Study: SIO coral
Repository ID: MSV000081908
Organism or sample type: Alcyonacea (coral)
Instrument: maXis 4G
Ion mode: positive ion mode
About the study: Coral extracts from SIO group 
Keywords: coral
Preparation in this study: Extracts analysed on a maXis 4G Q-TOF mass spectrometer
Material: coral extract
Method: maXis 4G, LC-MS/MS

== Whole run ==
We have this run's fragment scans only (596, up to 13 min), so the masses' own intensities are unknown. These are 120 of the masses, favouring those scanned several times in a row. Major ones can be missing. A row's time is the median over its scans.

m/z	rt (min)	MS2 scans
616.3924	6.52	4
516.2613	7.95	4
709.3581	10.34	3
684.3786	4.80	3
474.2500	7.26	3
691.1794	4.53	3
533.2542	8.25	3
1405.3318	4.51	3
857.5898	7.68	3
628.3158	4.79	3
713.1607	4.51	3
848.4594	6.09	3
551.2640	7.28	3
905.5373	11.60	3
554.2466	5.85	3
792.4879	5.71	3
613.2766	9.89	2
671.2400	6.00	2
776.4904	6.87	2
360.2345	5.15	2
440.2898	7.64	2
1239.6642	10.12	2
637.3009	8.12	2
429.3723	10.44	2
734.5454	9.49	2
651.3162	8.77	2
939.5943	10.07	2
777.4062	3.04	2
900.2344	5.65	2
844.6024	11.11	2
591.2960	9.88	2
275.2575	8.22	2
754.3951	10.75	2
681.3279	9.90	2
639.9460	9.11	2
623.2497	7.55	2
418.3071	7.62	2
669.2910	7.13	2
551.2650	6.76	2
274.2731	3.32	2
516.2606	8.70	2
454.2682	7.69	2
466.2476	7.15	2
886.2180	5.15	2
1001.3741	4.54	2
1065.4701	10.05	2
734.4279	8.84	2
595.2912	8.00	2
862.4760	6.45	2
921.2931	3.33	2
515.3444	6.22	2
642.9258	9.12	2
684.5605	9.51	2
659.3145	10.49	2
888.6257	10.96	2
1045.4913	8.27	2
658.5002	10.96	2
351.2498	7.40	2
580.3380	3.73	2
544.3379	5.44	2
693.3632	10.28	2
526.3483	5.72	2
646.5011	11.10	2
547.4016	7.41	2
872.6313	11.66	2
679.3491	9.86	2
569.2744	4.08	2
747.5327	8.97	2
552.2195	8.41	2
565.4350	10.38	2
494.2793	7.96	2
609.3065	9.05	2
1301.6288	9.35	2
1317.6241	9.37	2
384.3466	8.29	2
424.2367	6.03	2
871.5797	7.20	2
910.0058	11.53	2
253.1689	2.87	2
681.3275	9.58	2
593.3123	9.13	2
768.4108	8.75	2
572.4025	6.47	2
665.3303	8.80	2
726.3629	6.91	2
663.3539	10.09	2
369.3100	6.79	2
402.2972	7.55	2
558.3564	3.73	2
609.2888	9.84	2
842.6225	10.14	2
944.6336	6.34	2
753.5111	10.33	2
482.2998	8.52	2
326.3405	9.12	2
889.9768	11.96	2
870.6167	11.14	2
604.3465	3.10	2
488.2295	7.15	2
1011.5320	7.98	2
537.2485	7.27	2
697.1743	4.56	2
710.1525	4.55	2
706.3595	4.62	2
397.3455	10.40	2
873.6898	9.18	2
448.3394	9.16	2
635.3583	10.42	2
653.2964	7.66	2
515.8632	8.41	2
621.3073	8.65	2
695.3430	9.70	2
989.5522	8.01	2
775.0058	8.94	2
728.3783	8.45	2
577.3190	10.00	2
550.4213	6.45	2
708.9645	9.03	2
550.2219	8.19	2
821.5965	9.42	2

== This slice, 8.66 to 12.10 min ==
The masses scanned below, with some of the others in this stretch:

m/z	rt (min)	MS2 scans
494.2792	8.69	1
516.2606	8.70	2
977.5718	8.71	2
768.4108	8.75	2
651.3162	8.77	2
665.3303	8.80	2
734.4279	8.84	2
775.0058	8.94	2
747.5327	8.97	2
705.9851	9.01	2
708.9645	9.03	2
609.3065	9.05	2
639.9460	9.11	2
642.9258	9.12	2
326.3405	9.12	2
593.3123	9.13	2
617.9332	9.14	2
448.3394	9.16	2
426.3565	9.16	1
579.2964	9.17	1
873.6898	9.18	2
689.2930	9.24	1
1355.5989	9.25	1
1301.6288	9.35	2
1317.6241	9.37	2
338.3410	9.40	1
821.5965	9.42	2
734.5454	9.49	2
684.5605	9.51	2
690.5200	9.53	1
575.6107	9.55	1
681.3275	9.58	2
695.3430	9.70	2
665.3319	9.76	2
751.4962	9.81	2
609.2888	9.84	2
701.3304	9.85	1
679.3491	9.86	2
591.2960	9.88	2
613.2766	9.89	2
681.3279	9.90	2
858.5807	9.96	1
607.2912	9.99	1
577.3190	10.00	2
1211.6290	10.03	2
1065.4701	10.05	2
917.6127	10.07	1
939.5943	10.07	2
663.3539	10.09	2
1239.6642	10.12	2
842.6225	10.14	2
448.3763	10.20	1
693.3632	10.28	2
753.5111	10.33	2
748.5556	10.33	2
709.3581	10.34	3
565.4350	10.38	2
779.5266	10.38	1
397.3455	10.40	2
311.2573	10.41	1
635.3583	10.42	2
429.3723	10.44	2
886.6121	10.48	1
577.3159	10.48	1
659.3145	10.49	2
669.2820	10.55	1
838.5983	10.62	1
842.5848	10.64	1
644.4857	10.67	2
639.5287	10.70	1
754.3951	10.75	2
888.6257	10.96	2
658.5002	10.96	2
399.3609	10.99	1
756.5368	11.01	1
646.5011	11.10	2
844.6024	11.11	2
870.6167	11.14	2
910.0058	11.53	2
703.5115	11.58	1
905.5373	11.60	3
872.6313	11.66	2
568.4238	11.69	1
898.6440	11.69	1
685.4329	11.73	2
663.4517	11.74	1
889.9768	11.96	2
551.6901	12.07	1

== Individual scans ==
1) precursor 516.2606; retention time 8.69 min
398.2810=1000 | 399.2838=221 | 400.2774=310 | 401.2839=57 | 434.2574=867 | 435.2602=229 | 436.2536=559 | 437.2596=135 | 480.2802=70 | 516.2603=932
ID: Tentatively Columbamide F, COCC(COC(C)=O)N(C)C(=O)CCC=CCCCCC(Cl)CCCCCCCCCl or a related isomer (C25H45Cl2NO4, [M+Na]+). Estimated probability 0.51. Class: Fatty Acyls. Another ion of the same compound would help confirm this.
Fragment ions: m/z 516.2603 C25H45Cl2NNaO4+ (precursor) | m/z 434.2574 C23H42Cl2NO2+ (loss of C2H3NaO2) | m/z 398.2810 C23H41ClNO2+

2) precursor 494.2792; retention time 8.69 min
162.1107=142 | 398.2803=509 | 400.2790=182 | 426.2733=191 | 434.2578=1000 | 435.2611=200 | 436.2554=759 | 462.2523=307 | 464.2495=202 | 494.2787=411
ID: Comes out with scan 1, and together they fit one molecule, C25H45Cl2NO4, as [M+Na]+ there and [M+H]+ here. Tentatively Columbamide F, COCC(COC(C)=O)N(C)C(=O)CCC=CCCCCC(Cl)CCCCCCCCCl or a related isomer (C25H45Cl2NO4, [M+H]+). Estimated probability 0.52. Class: Fatty Acyls.
Ranked candidates for C25H45Cl2NO4 [M+H]+: 0.22 Columbamide F, COCC(COC(C)=O)N(C)C(=O)CCC=CCCCCC(Cl)CCCCCCCCCl | 0.78 none of these
Fragment ions: m/z 494.2787 C25H46Cl2NO4+ (precursor) | m/z 462.2523 C24H42Cl2NO3+ (loss of CH4O) | m/z 434.2578 C23H42Cl2NO2+ (loss of C2H4O2) | m/z 426.2733 C24H41ClNO3+ | m/z 398.2803 C23H41ClNO2+ (loss of C2H5ClO2)

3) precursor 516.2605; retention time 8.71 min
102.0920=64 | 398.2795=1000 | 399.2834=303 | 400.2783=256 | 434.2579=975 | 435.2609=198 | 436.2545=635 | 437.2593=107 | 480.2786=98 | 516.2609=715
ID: Tentatively Columbamide F, COCC(COC(C)=O)N(C)C(=O)CCC=CCCCCC(Cl)CCCCCCCCCl or a related isomer (C25H45Cl2NO4, [M+Na]+). Estimated probability 0.51. Class: Fatty Acyls. Another ion of the same compound would help confirm this.
Fragment ions: m/z 516.2609 C25H45Cl2NNaO4+ (precursor) | m/z 434.2579 C23H42Cl2NO2+ (loss of C2H3NaO2) | m/z 102.0920 C5H12NO+

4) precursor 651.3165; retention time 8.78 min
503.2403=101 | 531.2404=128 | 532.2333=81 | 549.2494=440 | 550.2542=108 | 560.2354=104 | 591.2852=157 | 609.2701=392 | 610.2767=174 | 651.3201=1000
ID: Mass differences fit C3H6 to 609.2701.

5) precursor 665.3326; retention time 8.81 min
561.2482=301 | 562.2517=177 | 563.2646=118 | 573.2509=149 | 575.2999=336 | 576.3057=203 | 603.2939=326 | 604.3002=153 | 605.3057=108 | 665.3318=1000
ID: C39H45N4O6+; most likely C39H44N4O6 as [M+H]+. No structure assigned. Estimated probability 0.77. Class: Tetrapyrroles and derivatives.
Fragment ions: m/z 665.3318 C39H45N4O6+ (precursor) | m/z 603.2939 C37H39N4O4+ (loss of C2H6O2) | m/z 576.3057 C33H42N3O6+ (loss of C6H3N) | m/z 575.2999 C36H39N4O3+ (loss of C3H6O3) | m/z 573.2509 C37H35NO5+• | m/z 563.2646 C34H35N4O4+ | m/z 561.2482 C34H33N4O4+

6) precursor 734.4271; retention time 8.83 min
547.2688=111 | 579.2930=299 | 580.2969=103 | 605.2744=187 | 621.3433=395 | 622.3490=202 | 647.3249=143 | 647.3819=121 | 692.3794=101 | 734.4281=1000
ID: Ion C42H53FN9O2+; neutral C42H52FN9O2, RDBE 21; structure open.
Fragment ions: m/z 734.4281 C42H53FN9O2+ (precursor) | m/z 692.3794 C39H47FN9O2+ (loss of C3H6) | m/z 647.3249 C37H40FN8O2+ (loss of C5H13N) | m/z 605.2744 C34H34FN8O2+ | m/z 579.2930 C39H36FN4+ | m/z 547.2688 C32H32FN8+

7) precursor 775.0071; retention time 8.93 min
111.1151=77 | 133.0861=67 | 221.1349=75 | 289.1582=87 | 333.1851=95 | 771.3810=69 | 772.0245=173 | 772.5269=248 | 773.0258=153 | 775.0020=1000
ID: Fragments with one fitting formula: 133.0861 C6H13O3+. Possible markers: 133.0861 (polyethylene glycol unit).

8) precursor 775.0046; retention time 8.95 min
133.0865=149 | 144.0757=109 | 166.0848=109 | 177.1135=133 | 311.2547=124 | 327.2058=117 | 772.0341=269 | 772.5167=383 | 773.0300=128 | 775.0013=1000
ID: Fragments with one fitting formula: 144.0757 C5H10N3O2+.

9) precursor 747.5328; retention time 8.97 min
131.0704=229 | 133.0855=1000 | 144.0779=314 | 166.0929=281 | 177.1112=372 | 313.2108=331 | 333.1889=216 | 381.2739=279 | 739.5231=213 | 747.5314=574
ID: Fragments with one fitting formula: 133.0855 C6H13O3+, 131.0704 C6H11O3+. Possible markers: 133.0855 (polyethylene glycol unit).

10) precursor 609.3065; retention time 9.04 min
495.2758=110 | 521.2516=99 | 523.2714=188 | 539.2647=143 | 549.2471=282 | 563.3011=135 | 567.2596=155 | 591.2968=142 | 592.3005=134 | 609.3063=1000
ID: Ranked ion formulas (unconfirmed): C36H41N4O5+ 0.23. Mass differences fit H2O to 591.2968, C3H6 to 567.2596, CH2O2 to 563.3011.

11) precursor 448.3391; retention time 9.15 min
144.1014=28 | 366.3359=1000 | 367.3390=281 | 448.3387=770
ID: Ranked ion formulas (unconfirmed): C27H46NO4+ 0.20.

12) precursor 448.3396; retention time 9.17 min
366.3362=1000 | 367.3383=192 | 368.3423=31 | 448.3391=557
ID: Ranked ion formulas (unconfirmed): C27H46NO4+ 0.14.

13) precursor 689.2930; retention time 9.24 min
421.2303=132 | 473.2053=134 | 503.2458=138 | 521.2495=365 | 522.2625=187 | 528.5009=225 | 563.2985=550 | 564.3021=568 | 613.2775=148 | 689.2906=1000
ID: Best ion formula, uncertain: C38H42N4NaO7+. Another ion of the same compound would help confirm this.

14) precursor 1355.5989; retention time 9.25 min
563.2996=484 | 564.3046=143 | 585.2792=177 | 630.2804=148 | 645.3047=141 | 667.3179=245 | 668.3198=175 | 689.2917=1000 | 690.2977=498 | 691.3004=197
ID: Best ion formula, uncertain: C76H84N8NaO14+. Another ion of the same compound would help confirm this. Some main peaks are unassigned, so the spectrum may be mixed.

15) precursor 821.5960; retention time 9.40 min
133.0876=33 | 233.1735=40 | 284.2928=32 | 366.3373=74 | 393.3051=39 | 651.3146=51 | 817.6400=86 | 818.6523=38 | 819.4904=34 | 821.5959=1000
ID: Composition C42H86NaO13+; not identified further. Another ion of the same compound would help confirm this.

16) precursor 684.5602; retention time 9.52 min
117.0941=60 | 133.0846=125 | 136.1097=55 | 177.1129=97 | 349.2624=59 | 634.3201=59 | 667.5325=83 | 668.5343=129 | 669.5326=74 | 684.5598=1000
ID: Composition C36H78NO10+; not identified further. This scan alone may not settle the call.

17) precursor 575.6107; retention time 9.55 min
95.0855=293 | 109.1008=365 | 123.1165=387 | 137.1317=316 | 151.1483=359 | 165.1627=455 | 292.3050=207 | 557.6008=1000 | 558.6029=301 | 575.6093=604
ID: Best ion formula, uncertain: C40H79O+. Estimated probability 0.60.
Fragment ions: m/z 575.6093 C40H79O+ (precursor) | m/z 557.6008 C40H77+ (loss of H2O) | m/z 165.1627 C12H21+ | m/z 151.1483 C11H19+ | m/z 137.1317 C10H17+ | m/z 123.1165 C9H15+ | m/z 109.1008 C8H13+ | m/z 95.0855 C7H11+

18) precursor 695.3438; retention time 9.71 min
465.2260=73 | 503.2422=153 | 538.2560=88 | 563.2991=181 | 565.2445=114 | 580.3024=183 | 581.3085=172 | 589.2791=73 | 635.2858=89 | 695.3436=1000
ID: Ranked ion formulas (unconfirmed): C40H47N4O7+ 0.09. Mass differences fit C5H8O4 to 563.2991.

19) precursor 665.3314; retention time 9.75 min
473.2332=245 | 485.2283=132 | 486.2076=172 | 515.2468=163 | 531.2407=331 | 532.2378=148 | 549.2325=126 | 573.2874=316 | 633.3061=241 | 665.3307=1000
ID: Best ion formula, uncertain: C39H45N4O6+. This scan alone may not settle the call. Estimated probability 0.70.
Ranked candidates for C39H44N4O6 [M+H]+: 0.12 C=Cc1c2[nH]c(c1C)C=C1NC(C3=c4[nH]c(c(C)c4C(=O)C3C(=O)OC)=Cc3[nH]c(c(=CO)c3CC)=C2)C(CCC(=O)OCC=CC)C1C | 0.09 C=Cc1c2[nH]c(c1C)C=C1NC(=C3c4[nH]c(c(C)c4C(=O)C3C(=O)OC)C=c3[nH]c(c(C=O)c3CC)=C2)C(CCC(=O)OCCCC)C1C | 0.04 CC=CCOC(=O)CCC1C(C)=C2C=c3[nH]c(c(CC)c3C)=Cc3[nH]c(c(CC)c3C=O)C=c3[nH]c4c(c3C)C(=O)C(C(=O)OC)C=4C1N2 | 0.75 none of these
Fragment ions: m/z 665.3307 C39H45N4O6+ (precursor) | m/z 633.3061 C38H41N4O5+ (loss of CH4O) | m/z 573.2874 C38H39NO4+• | m/z 532.2378 C37H30N3O+ | m/z 531.2407 C38H31N2O+ | m/z 515.2468 C38H31N2+ | m/z 486.2076 C36H26N2+•

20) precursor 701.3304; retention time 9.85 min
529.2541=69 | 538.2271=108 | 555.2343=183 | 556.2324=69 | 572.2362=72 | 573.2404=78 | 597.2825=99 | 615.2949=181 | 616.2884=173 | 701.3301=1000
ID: C40H46N4NaO6+; most likely C40H46N4O6 as [M+Na]+. No structure assigned. Another ion of the same compound would help confirm this. Estimated probability 0.87.
Fragment ions: m/z 701.3301 C40H46N4NaO6+ (precursor) | m/z 572.2362 C35H35NNaO5+ | m/z 555.2343 C33H32N4NaO3+ | m/z 538.2271 C30H33N3NaO5+

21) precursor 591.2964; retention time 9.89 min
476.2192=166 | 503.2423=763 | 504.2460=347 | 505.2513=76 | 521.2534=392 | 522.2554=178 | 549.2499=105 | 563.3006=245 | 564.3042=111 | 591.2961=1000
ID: Mass differences fit CO to 563.3006, C3H6 to 549.2499.

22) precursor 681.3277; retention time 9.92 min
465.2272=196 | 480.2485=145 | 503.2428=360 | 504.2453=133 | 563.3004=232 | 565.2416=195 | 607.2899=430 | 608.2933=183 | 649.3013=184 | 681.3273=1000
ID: Mass differences fit CH4O to 649.3013.

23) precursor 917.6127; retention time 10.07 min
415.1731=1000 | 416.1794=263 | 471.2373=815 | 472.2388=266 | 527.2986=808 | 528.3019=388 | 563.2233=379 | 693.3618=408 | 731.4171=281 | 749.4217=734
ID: [M+H]+ of C56H84O10; best candidate, uncertain: CC(C)(C)c1cc(CCC(=O)OCC(CO)(COC(=O)CCc2cc(C(C)(C)C)c(O)c(C(C)(C)C)c2)COC(=O)CCc2cc(C(C)(C)C)c(O)c(C(C)(C)C)c2)cc(C(C)(C)C)c1O. Estimated probability 0.64.
Ranked candidates for C56H84O10 [M+H]+: 0.64 CC(C)(C)c1cc(CCC(=O)OCC(CO)(COC(=O)CCc2cc(C(C)(C)C)c(O)c(C(C)(C)C)c2)COC(=O)CCc2cc(C(C)(C)C)c(O)c(C(C)(C)C)c2)cc(C(C)(C)C)c1O | 0.36 none of these
Fragment ions: m/z 749.4217 C44H61O10+ | m/z 693.3618 C40H53O10+ | m/z 563.2233 C32H35O9+ | m/z 527.2986 C31H43O7+ | m/z 471.2373 C27H35O7+ | m/z 416.1794 C23H28O7+• | m/z 415.1731 C23H27O7+

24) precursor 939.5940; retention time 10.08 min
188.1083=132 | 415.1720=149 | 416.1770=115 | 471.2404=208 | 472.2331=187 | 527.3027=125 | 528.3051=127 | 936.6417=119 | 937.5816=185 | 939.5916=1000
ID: Comes out with scan 23, and together they fit one molecule, C56H84O10, as [M+H]+ there and [M+Na]+ here. So this ion is probably C56H84NaO10+.

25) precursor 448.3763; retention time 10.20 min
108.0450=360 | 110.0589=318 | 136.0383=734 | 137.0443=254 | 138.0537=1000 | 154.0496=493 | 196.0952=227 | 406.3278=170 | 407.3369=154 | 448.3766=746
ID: Mass differences fit C3H6 to 406.3278. Fragments with one fitting formula: 154.0496 C7H8NO3+.

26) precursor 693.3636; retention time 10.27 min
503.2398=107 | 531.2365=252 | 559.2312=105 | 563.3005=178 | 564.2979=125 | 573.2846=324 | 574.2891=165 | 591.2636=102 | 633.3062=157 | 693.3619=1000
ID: Best ion formula, uncertain: C41H49N4O6+. Estimated probability 0.68. Class: Tetrapyrroles and derivatives.
Fragment ions: m/z 693.3619 C41H49N4O6+ (precursor) | m/z 633.3062 C38H41N4O5+ (loss of C3H8O) | m/z 574.2891 C33H40N3O6+ | m/z 573.2846 C36H37N4O3+ | m/z 564.2979 C39H38N3O+ | m/z 563.3005 C35H39N4O3+ | m/z 559.2312 C36H33NO5+• | m/z 531.2365 C33H31N4O3+

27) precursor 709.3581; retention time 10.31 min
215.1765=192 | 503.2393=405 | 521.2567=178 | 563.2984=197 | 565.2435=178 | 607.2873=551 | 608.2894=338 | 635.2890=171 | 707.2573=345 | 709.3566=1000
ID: Mass differences fit C6H10O4 to 563.2984.

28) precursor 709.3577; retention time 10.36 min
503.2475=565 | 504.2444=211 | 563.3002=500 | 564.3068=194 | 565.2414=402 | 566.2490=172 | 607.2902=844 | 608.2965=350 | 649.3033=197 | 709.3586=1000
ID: Mass differences fit C6H10O4 to 563.3002.

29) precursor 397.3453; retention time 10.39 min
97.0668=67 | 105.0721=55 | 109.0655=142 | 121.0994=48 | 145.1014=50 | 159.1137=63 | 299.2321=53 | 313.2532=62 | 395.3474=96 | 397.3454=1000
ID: Best ion formula, uncertain: C28H45O+.

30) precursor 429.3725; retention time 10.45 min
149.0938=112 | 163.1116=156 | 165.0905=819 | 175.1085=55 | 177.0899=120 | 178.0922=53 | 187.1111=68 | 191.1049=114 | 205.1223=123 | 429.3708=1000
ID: C29H49O2+; most likely C29H48O2 as [M+H]+. No structure assigned. Estimated probability 0.71.
Fragment ions: m/z 429.3708 C29H49O2+ (precursor) | m/z 205.1223 C13H17O2+ | m/z 187.1111 C13H15O+ | m/z 177.0899 C11H13O2+ | m/z 165.0905 C10H13O2+ | m/z 163.1116 C11H15O+

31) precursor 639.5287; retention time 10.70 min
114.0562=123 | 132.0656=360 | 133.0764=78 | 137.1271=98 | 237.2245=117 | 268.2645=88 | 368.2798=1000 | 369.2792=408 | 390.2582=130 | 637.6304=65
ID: Ranked ion formulas (unconfirmed): C37H71N2O6+ 0.10. Fragments with one fitting formula: 132.0656 C5H10NO3+.

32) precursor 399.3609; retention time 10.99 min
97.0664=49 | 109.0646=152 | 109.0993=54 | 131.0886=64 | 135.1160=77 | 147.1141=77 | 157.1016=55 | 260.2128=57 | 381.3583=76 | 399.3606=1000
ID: Fragments with one fitting formula: 135.1160 C10H15+, 109.0646 C7H9O+.

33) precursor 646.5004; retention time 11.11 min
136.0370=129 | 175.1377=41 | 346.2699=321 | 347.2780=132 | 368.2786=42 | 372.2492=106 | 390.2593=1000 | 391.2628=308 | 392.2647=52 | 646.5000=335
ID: C37H69NNaO6+; most likely C37H69NO6 as [M+Na]+. No structure assigned. Estimated probability 0.91.
Fragment ions: m/z 646.5000 C37H69NNaO6+ (precursor) | m/z 390.2593 C21H37NNaO4+ | m/z 372.2492 C21H35NNaO3+ | m/z 368.2786 C21H38NO4+ | m/z 347.2780 C19H39O5+ | m/z 346.2699 C20H37NNaO2+ | m/z 136.0370 C5H7NNaO2+

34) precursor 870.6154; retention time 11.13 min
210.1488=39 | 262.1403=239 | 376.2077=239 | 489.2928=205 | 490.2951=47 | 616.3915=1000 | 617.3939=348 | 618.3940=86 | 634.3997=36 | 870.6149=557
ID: Tentatively the lipid PS 40:0 (C46H90NO10P, [M+Na]+). Estimated probability 0.63.
Fragment ions: m/z 870.6149 C46H90NNaO10P+ (precursor) | m/z 616.3915 C30H60NNaO8P+ | m/z 489.2928 C23H47NaO7P+ | m/z 262.1403 C13H21NNaO3+

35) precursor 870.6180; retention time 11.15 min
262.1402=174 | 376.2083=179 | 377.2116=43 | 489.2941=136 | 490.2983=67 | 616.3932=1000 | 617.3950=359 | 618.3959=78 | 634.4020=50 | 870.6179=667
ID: Tentatively the lipid PS 40:0 (C46H90NO10P, [M+Na]+). Estimated probability 0.64.
Fragment ions: m/z 870.6179 C46H90NNaO10P+ (precursor) | m/z 634.4020 C30H62NNaO9P+ | m/z 262.1402 C13H21NNaO3+

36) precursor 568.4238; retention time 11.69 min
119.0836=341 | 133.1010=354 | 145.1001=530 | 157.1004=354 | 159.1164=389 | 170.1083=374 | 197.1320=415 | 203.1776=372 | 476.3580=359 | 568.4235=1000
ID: Fragments with one fitting formula: 159.1164 C12H15+, 157.1004 C12H13+, 145.1001 C11H13+, 133.1010 C10H13+.

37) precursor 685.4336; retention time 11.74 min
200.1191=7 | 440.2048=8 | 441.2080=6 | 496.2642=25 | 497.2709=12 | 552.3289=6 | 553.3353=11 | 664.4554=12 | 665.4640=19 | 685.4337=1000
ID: Best ion formula, uncertain: C42H63NaO4P+. Another ion of the same compound would help confirm this.

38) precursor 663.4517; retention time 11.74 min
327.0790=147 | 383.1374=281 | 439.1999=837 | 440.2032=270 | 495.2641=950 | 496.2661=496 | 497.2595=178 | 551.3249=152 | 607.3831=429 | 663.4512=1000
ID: Likely Tris(2,4-di-tert-butylphenyl)phosphate, CC(C)(C)c1ccc(OP(=O)(Oc2ccc(C(C)(C)C)cc2C(C)(C)C)Oc2ccc(C(C)(C)C)cc2C(C)(C)C)c(C(C)(C)C)c1 (C42H63O4P, [M+H]+). Estimated probability 0.81. Class: Organic phosphoric acids and derivatives.
Ranked candidates for C42H63O4P [M+H]+: 0.81 Tris(2,4-di-tert-butylphenyl)phosphate, CC(C)(C)c1ccc(OP(=O)(Oc2ccc(C(C)(C)C)cc2C(C)(C)C)Oc2ccc(C(C)(C)C)cc2C(C)(C)C)c(C(C)(C)C)c1 | 0.19 none of these
Fragment ions: m/z 663.4512 C42H64O4P+ (precursor) | m/z 551.3249 C34H48O4P+ | m/z 495.2641 C30H40O4P+ | m/z 439.1999 C26H32O4P+ | m/z 383.1374 C22H24O4P+

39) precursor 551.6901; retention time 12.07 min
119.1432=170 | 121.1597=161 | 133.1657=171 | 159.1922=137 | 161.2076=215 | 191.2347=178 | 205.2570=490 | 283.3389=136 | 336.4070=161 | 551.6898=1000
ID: Not annotated.

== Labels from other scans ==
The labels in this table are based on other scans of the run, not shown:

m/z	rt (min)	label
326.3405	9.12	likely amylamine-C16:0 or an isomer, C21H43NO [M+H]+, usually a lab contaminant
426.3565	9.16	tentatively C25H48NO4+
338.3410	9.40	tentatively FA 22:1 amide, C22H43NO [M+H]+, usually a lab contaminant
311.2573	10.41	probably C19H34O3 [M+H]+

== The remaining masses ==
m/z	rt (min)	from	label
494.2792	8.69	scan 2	tentatively Columbamide F or an isomer, C25H45Cl2NO4 [M+H]+
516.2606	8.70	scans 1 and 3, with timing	probably [M+Na]+ of the molecule that gives 494.2792 (tentatively Columbamide F or an isomer)
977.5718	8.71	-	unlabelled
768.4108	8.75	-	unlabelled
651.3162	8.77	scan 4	unlabelled
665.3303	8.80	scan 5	probably C39H44N4O6 [M+H]+
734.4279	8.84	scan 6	C42H53FN9O2+
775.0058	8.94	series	probably a PEG-type polymer or detergent, one of a series 44.026 Da apart in neutral mass
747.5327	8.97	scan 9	unlabelled
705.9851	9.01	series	probably a PEG-type polymer or detergent, one of a series 44.026 Da apart in neutral mass
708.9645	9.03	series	probably a PEG-type polymer or detergent, one of a series 44.026 Da apart in neutral mass
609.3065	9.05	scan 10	unlabelled
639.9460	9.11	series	probably a PEG-type polymer or detergent, one of a series 44.026 Da apart in neutral mass
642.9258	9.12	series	probably a PEG-type polymer or detergent, one of a series 44.026 Da apart in neutral mass
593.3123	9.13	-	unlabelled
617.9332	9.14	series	probably a PEG-type polymer or detergent, one of a series 44.026 Da apart in neutral mass
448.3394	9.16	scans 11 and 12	unlabelled
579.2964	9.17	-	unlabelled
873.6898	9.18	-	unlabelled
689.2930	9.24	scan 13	tentatively C38H42N4NaO7+
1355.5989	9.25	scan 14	tentatively C76H84N8NaO14+ (the spectrum may be mixed)
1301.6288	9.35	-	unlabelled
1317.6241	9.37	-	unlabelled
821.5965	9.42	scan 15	probably C42H86NaO13+
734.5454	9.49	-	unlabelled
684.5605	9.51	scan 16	probably C36H78NO10+
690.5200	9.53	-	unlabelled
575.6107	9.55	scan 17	tentatively C40H79O+
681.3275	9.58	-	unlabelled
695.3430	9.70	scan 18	unlabelled
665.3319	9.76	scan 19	tentatively C39H45N4O6+
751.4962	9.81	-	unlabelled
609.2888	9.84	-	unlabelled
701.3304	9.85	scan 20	probably C40H46N4O6 [M+Na]+
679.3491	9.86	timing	probably [M+H]+ of the molecule that gives 701.3304 (C40H46N4O6)
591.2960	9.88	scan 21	unlabelled
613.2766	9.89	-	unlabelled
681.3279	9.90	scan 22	unlabelled
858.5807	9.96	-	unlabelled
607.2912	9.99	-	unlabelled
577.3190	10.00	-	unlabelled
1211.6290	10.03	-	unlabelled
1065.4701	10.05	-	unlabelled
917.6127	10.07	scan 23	tentatively CC(C)(C)c1cc(CCC(=O)OCC(CO)(COC(=O)CCc2cc(C(C)(C)C)c(O)c(C(C)(C)C)c2)COC(=O)CCc2cc(C(C)(C)C)c(O)c(C(C)(C)C)c2)cc(C(C)(C)C)c1O, C56H84O10 [M+H]+, usually a lab contaminant
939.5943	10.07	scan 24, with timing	probably [M+Na]+ of the molecule that gives 917.6127 (C56H84O10), usually a lab contaminant
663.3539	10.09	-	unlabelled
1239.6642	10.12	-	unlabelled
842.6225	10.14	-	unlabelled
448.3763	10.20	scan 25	unlabelled
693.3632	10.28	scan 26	tentatively C41H49N4O6+
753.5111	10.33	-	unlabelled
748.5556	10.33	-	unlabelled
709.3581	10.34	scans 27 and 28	unlabelled
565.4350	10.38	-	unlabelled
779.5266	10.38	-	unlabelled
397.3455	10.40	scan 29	tentatively C28H45O+
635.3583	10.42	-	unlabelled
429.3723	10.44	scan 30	probably C29H48O2 [M+H]+
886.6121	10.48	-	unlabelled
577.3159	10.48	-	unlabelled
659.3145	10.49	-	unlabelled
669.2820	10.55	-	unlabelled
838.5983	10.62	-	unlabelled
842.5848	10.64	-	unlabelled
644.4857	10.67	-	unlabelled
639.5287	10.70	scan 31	unlabelled
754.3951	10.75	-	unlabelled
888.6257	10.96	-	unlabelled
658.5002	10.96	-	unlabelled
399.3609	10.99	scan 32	unlabelled
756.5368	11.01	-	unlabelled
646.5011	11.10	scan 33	probably C37H69NO6 [M+Na]+
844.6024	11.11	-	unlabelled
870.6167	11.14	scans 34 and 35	tentatively PS 40:0, C46H90NO10P [M+Na]+
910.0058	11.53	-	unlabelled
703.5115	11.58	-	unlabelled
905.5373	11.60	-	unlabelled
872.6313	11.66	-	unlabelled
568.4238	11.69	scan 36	unlabelled
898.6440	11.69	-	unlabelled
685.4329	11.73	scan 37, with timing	probably [M+Na]+ of the molecule that gives 663.4517 (likely Tris(2,4-di-tert-butylphenyl)phosphate), usually a lab contaminant
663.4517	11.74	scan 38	likely Tris(2,4-di-tert-butylphenyl)phosphate, C42H63O4P [M+H]+, usually a lab contaminant
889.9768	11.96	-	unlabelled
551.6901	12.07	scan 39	unlabelled

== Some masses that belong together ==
- At 8.69 min, 2 masses probably come from one molecule, tentatively Columbamide F or an isomer (C25H45Cl2NO4): 494.2792 [M+H]+ and 516.2606 [M+Na]+.
- At 9.85 min, 2 masses probably come from one molecule, C40H46N4O6: 701.3304 [M+Na]+ and 679.3491 [M+H]+.
- At 10.07 min, 2 masses probably come from one molecule, tentatively CC(C)(C)c1cc(CCC(=O)OCC(CO)(COC(=O)CCc2cc(C(C)(C)C)c(O)c(C(C)(C)C)c2)COC(=O)CCc2cc(C(C)(C)C)c(O)c(C(C)(C)C)c2)cc(C(C)(C)C)c1O (C56H84O10), usually a lab contaminant: 917.6127 [M+H]+ and 939.5943 [M+Na]+.
- At 11.74 min, 2 masses probably come from one molecule, likely Tris(2,4-di-tert-butylphenyl)phosphate (C42H63O4P), usually a lab contaminant: 663.4517 [M+H]+ and 685.4329 [M+Na]+.